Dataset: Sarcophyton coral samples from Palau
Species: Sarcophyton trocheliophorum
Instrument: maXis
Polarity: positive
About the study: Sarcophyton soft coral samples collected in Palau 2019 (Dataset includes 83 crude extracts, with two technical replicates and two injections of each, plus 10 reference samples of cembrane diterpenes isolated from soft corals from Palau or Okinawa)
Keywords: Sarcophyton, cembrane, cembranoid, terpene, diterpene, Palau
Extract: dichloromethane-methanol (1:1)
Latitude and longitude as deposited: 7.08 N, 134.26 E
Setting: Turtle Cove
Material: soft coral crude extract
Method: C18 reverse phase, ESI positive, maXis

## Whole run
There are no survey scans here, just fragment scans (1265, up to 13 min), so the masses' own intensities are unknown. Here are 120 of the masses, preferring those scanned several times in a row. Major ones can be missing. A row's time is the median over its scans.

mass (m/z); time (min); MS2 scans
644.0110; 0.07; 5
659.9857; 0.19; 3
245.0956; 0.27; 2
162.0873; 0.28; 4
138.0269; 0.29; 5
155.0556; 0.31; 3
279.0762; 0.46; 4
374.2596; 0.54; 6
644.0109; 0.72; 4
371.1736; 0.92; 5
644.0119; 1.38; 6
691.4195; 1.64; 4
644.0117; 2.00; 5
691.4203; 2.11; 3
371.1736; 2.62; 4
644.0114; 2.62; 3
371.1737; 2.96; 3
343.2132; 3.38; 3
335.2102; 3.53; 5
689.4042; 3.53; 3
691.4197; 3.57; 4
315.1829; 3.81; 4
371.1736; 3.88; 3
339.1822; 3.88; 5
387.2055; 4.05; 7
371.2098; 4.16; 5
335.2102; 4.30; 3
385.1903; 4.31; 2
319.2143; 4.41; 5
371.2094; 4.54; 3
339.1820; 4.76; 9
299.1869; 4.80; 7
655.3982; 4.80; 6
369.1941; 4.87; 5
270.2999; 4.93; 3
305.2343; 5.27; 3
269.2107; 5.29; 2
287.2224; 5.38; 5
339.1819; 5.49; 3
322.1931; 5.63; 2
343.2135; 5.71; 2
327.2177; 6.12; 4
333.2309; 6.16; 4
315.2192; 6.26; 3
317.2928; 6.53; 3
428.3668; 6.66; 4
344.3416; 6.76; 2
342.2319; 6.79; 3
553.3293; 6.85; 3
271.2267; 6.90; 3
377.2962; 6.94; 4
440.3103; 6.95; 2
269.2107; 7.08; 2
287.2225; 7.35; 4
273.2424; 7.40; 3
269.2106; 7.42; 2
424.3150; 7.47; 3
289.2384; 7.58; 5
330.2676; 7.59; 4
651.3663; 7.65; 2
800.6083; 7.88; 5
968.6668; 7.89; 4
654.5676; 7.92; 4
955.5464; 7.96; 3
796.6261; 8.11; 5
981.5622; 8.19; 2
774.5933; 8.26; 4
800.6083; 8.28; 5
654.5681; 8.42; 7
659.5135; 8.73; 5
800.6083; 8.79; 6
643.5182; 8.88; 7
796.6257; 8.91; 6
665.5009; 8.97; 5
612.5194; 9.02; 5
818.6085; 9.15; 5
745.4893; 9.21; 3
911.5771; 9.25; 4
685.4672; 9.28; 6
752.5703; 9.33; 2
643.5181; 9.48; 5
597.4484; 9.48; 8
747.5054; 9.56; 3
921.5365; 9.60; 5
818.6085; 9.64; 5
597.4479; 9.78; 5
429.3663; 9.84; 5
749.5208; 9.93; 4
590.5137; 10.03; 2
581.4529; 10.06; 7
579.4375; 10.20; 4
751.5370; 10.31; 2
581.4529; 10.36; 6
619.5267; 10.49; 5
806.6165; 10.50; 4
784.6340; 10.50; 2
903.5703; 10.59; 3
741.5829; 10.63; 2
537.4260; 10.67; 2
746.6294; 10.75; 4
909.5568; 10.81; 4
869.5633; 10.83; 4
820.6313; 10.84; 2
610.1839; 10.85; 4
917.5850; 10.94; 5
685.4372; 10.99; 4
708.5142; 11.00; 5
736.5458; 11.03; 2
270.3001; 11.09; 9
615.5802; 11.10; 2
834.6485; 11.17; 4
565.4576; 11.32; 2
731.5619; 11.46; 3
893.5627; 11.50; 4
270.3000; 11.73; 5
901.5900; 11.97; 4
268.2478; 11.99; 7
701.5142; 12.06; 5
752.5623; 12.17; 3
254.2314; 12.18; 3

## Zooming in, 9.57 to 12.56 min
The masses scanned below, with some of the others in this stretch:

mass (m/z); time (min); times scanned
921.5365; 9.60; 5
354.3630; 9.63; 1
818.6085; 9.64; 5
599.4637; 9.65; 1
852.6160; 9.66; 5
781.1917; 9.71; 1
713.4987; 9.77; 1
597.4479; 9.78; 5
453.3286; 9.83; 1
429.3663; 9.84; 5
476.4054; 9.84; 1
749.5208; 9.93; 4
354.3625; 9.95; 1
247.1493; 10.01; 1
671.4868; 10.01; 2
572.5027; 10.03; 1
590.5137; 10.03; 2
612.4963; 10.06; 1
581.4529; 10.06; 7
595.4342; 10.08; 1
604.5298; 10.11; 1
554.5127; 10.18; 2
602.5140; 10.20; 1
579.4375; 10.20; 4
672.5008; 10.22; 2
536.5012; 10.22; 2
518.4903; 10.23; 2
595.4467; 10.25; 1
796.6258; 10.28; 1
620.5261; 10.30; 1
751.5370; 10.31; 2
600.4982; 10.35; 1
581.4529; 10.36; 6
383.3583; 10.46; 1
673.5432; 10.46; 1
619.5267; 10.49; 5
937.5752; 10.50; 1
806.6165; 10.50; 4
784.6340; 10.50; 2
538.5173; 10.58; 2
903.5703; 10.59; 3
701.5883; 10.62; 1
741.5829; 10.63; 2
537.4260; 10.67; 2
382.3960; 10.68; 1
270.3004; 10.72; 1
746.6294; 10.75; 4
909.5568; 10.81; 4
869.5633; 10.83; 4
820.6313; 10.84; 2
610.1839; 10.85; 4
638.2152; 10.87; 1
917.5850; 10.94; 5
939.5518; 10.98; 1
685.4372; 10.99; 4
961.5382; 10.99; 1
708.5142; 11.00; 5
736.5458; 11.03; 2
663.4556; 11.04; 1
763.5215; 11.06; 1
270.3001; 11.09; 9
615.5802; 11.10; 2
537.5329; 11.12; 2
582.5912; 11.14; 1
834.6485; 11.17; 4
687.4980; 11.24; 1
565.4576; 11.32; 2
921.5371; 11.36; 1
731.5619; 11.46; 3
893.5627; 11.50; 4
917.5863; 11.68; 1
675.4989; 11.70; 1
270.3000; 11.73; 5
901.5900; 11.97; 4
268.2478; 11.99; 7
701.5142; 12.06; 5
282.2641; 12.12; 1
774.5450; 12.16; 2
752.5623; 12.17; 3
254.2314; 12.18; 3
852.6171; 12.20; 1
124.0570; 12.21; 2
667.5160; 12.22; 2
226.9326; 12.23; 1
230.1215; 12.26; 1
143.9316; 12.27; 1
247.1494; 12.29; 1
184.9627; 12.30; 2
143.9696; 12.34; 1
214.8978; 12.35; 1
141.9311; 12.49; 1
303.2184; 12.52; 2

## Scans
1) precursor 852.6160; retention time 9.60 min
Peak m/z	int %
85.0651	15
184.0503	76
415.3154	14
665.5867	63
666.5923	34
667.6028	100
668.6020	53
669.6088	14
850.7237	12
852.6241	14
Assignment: Ion formula probably C48H87NO9P+.
Peak assignments:
667.6028 = C45H79O3+
666.5923 = C45H78O3+•
85.0651 = C5H9O+

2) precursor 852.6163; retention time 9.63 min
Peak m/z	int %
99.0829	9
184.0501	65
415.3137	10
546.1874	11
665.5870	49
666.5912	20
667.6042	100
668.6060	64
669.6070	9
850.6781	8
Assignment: Ion formula probably C48H87NO9P+.
Peak assignments:
667.6042 = C45H79O3+
665.5870 = C45H77O3+

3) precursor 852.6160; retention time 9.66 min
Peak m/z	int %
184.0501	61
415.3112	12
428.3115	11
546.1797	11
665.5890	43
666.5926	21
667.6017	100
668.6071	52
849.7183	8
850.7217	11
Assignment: Ion formula probably C48H87NO9P+.
Peak assignments:
667.6017 = C45H79O3+
665.5890 = C45H77O3+

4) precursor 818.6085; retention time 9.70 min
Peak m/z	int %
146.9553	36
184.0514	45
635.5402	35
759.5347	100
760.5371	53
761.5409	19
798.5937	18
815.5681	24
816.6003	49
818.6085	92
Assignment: Neutral losses: C3H9N to 759.5347.

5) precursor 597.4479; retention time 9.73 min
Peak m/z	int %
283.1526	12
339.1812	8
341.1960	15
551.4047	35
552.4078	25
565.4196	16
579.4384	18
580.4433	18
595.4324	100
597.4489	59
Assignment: Level 4: C33H61N2O7+.
Peak assignments:
597.4489 = C33H61N2O7+ precursor
580.4433 = C33H60N2O6+•
579.4384 = C33H59N2O6+ (H2O lost)
565.4196 = C32H57N2O6+ (CH4O lost)
551.4047 = C31H55N2O6+ (C2H6O lost)
341.1960 = C18H29O6+
339.1812 = C18H27O6+

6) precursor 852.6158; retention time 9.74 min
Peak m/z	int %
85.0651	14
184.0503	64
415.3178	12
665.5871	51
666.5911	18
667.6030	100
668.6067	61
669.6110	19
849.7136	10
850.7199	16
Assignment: Ion formula probably C48H87NO9P+.
Peak assignments:
667.6030 = C45H79O3+
665.5871 = C45H77O3+
85.0651 = C5H9O+

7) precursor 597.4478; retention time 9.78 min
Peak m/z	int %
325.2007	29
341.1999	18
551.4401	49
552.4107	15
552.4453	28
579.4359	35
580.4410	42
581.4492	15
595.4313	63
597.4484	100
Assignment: Neutral losses: H2O to 579.4359, CH2O2 to 551.4401.

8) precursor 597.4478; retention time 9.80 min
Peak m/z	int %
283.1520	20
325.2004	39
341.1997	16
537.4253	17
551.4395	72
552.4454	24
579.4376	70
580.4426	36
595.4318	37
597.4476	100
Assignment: Neutral losses: H2O to 579.4376, C2H4O2 to 537.4253.

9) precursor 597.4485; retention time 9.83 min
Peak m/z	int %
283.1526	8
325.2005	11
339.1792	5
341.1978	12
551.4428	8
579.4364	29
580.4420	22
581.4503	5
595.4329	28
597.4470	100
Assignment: Neutral losses: H2O to 579.4364, CH2O2 to 551.4428.

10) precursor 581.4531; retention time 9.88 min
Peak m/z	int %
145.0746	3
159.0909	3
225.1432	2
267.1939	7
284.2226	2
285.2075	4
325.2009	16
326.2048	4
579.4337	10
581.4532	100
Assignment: Unassigned.

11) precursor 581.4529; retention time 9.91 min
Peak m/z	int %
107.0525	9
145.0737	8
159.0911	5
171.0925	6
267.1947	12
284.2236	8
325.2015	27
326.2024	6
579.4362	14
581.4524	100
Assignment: Unassigned.

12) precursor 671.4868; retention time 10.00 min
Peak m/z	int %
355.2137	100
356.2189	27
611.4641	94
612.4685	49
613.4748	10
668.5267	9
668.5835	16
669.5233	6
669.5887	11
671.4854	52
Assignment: Ion formula probably C39H68NaO7+.

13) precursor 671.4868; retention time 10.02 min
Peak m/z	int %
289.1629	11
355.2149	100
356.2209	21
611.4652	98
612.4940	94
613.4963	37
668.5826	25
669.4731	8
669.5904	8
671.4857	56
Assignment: The ion is C39H68NaO7+.

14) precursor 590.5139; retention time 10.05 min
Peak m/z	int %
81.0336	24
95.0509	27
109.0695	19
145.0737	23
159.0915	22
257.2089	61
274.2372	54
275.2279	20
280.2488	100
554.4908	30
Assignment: Neutral losses: 2 H2O to 554.4908. By mass alone: 81.0336 C5H5O+.

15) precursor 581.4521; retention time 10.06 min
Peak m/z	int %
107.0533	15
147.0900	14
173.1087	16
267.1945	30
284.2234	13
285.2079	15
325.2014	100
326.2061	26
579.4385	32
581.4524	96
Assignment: No confident match or formula.

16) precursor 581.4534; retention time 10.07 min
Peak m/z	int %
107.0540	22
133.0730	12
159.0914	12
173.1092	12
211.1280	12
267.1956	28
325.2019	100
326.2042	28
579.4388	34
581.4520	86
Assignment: No confident match or formula.

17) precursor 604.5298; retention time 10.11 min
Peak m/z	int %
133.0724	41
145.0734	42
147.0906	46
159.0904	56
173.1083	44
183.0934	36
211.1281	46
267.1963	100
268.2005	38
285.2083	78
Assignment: No confident match or formula.

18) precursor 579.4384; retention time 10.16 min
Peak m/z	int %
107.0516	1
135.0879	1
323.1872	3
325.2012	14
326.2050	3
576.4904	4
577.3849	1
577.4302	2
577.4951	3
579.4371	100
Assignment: Not annotated.

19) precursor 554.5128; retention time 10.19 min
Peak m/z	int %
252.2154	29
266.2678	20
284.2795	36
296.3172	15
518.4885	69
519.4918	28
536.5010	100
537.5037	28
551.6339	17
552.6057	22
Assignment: Neutral losses: H2O to 536.5010.

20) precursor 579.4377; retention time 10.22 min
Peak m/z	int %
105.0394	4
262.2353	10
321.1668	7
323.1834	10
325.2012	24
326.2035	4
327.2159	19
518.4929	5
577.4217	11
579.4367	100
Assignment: Unknown.

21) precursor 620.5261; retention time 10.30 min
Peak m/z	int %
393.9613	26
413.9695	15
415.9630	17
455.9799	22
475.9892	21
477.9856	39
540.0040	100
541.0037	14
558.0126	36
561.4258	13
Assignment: Reads as inorganic or metal-containing ion.

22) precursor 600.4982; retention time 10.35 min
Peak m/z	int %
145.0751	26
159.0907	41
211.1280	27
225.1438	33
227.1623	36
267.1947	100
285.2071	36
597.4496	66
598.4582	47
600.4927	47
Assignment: Unassigned.

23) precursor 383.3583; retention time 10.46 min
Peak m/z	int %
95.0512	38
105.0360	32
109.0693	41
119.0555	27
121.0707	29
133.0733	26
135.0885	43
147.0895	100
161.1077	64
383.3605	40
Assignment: By mass alone: 161.1077 C10H13N2+.

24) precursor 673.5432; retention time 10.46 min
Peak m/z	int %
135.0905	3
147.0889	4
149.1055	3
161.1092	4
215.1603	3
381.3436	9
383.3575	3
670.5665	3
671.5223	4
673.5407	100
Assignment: Ion formula probably C42H73O6+. This scan alone may not settle the call.

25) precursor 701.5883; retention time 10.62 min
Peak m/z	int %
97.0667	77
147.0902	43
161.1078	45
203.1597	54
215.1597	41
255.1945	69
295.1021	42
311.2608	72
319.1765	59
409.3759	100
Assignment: By mass alone: 161.1078 C10H13N2+.

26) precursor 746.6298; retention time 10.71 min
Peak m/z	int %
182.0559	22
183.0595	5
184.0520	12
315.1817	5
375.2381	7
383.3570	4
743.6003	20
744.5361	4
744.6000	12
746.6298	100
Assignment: Not annotated.

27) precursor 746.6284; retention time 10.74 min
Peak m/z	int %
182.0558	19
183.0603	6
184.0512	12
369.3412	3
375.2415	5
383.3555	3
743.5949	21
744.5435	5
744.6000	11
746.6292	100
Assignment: Unknown.

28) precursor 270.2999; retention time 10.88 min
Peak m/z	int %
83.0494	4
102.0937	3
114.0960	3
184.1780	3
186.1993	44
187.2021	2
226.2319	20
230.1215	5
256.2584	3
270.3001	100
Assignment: Not annotated.

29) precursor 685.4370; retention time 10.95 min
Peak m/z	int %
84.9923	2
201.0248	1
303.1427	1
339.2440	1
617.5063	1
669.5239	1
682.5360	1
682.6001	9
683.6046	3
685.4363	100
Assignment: Ion formula probably C42H63NaO4P+. This ion alone may not settle the call.

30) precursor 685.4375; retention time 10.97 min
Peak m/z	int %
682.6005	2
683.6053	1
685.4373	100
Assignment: The ion is C42H63NaO4P+. This ion alone may not settle the call.

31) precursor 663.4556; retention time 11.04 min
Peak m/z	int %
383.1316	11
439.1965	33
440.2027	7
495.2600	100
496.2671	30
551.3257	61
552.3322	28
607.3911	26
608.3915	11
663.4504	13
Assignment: The ion is C42H64O4P+. This scan alone may not settle the call. Much of the strong signal is not assigned to this ion.

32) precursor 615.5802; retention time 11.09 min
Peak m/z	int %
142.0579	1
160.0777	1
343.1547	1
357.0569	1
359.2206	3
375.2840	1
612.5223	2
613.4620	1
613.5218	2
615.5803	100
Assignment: Reads as inorganic or metal-containing ion. This scan alone may not settle the call.

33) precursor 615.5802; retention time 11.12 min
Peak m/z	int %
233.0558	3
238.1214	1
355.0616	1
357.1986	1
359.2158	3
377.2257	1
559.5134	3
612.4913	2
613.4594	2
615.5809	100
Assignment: Reads as inorganic or metal-containing ion. This scan alone may not settle the call.

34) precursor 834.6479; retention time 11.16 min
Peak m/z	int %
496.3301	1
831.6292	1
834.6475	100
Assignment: Ion formula probably C47H89NNaO9+. This ion alone may not settle the call.

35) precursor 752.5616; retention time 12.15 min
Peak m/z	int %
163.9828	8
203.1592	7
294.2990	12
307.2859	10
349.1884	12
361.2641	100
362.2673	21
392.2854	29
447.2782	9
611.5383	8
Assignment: The ion is C43H79NO7P+. This scan alone may not settle the call.

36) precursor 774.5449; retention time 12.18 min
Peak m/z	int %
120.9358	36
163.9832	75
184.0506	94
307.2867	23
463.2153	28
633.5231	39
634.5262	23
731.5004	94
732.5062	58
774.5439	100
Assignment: A weak lead: PE O-38:5, C43H78NO7P, [M+Na]+. This ion alone may not settle the call.
Peak assignments:
774.5439 = C43H78NNaO7P+ precursor
732.5062 = C41H74NaO7P+•
731.5004 = C41H73NaO7P+ (C2H5N lost)

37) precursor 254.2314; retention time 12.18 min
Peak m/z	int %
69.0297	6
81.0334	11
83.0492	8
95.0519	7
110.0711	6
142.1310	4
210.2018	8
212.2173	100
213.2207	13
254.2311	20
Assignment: Not annotated.

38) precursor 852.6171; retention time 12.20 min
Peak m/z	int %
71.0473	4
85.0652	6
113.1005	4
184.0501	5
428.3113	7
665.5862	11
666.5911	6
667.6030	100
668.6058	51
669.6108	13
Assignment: Ion formula probably C48H87NO9P+.
Peak assignments:
667.6030 = C45H79O3+
85.0652 = C5H9O+

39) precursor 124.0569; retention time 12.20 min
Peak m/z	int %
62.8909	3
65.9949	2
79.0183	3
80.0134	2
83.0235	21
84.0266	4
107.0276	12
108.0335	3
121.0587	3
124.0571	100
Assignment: No annotation.

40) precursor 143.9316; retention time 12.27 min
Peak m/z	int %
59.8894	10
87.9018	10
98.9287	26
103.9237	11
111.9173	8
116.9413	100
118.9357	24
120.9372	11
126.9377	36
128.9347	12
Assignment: Reads as inorganic or metal-containing ion.

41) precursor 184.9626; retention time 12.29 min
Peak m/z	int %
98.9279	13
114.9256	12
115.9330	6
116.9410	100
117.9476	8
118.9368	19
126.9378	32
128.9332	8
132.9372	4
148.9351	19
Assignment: Reads as inorganic or metal-containing ion.

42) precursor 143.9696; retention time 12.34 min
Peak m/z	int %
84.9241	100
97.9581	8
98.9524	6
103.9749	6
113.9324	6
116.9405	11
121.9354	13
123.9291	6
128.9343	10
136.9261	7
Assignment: Reads as inorganic or metal-containing ion.

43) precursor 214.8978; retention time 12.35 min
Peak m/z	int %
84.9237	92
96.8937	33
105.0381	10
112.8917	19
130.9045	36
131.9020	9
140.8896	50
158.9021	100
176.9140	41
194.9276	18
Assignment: Reads as inorganic or metal-containing ion.

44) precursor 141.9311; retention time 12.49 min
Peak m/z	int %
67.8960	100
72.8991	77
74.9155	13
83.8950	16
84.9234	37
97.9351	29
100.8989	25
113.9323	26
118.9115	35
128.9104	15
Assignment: Reads as inorganic or metal-containing ion.

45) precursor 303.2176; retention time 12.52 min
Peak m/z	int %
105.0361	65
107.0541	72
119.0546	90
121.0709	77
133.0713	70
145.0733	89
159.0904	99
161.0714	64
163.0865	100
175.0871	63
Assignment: No annotation.

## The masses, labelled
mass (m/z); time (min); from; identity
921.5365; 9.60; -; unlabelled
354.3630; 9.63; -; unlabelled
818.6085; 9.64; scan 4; unlabelled
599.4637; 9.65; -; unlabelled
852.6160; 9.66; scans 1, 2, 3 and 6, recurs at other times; tentatively C48H87NO9P+ (perhaps background, or a peak's tail)
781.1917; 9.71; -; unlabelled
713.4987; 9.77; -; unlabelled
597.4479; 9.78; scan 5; C33H61N2O7+
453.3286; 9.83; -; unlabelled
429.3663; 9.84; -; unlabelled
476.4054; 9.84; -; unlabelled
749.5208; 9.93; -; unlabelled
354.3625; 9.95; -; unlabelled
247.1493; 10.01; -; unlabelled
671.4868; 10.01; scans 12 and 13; tentatively C39H68NaO7+
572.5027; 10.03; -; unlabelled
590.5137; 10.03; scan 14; unlabelled
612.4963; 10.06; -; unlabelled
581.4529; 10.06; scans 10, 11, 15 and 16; unlabelled
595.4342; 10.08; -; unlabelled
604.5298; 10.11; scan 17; unlabelled
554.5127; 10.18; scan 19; unlabelled
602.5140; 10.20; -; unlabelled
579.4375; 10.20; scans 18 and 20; unlabelled
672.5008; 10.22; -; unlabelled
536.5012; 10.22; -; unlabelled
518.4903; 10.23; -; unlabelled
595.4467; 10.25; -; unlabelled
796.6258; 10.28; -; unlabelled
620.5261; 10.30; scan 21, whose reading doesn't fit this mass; unlabelled
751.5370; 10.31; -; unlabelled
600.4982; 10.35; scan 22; unlabelled
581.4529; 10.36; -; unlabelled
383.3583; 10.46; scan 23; unlabelled
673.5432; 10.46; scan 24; tentatively C42H73O6+
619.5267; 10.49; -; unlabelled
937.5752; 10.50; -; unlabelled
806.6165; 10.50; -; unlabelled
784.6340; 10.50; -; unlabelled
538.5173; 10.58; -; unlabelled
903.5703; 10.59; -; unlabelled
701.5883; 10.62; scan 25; unlabelled
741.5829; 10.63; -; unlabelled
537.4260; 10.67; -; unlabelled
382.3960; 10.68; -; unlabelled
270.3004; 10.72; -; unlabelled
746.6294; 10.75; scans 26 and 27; unlabelled
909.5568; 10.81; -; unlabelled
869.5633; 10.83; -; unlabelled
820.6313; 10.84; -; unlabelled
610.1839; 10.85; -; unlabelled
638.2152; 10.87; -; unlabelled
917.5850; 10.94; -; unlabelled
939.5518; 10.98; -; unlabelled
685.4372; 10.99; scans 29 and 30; tentatively C42H63NaO4P+
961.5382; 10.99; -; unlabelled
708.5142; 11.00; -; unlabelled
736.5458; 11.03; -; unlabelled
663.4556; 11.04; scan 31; probably C42H64O4P+ (the spectrum may be mixed)
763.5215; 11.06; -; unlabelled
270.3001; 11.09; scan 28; unlabelled
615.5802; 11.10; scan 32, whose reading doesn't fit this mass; unlabelled
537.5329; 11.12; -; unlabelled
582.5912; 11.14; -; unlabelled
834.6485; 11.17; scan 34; tentatively C47H89NNaO9+
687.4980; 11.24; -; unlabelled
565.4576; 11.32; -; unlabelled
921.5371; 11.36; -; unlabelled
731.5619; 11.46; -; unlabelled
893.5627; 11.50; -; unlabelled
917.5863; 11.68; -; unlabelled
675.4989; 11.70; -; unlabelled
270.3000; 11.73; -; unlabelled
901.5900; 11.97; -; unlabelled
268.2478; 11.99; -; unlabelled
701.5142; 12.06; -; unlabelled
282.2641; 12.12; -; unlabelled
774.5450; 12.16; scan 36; tentatively PE O-38:5, C43H78NO7P [M+Na]+
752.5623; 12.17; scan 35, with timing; probably [M+H]+ of the molecule that gives 774.5450 (tentatively PE O-38:5)
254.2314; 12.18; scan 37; unlabelled
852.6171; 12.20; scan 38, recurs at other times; tentatively C48H87NO9P+ (perhaps background, or a peak's tail)
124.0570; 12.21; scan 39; unlabelled
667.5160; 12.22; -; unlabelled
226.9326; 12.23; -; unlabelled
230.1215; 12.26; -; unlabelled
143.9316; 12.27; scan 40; probably an inorganic or metal-containing ion
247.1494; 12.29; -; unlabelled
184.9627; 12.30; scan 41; probably an inorganic or metal-containing ion
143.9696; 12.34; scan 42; probably an inorganic or metal-containing ion
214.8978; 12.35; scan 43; probably an inorganic or metal-containing ion
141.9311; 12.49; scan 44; probably an inorganic or metal-containing ion
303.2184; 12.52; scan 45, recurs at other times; unlabelled (perhaps background, or a peak's tail)

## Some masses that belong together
- At 12.16 min, 2 masses probably come from one molecule, tentatively PE O-38:5 (C43H78NO7P): 774.5450 [M+Na]+ and 752.5623 [M+H]+.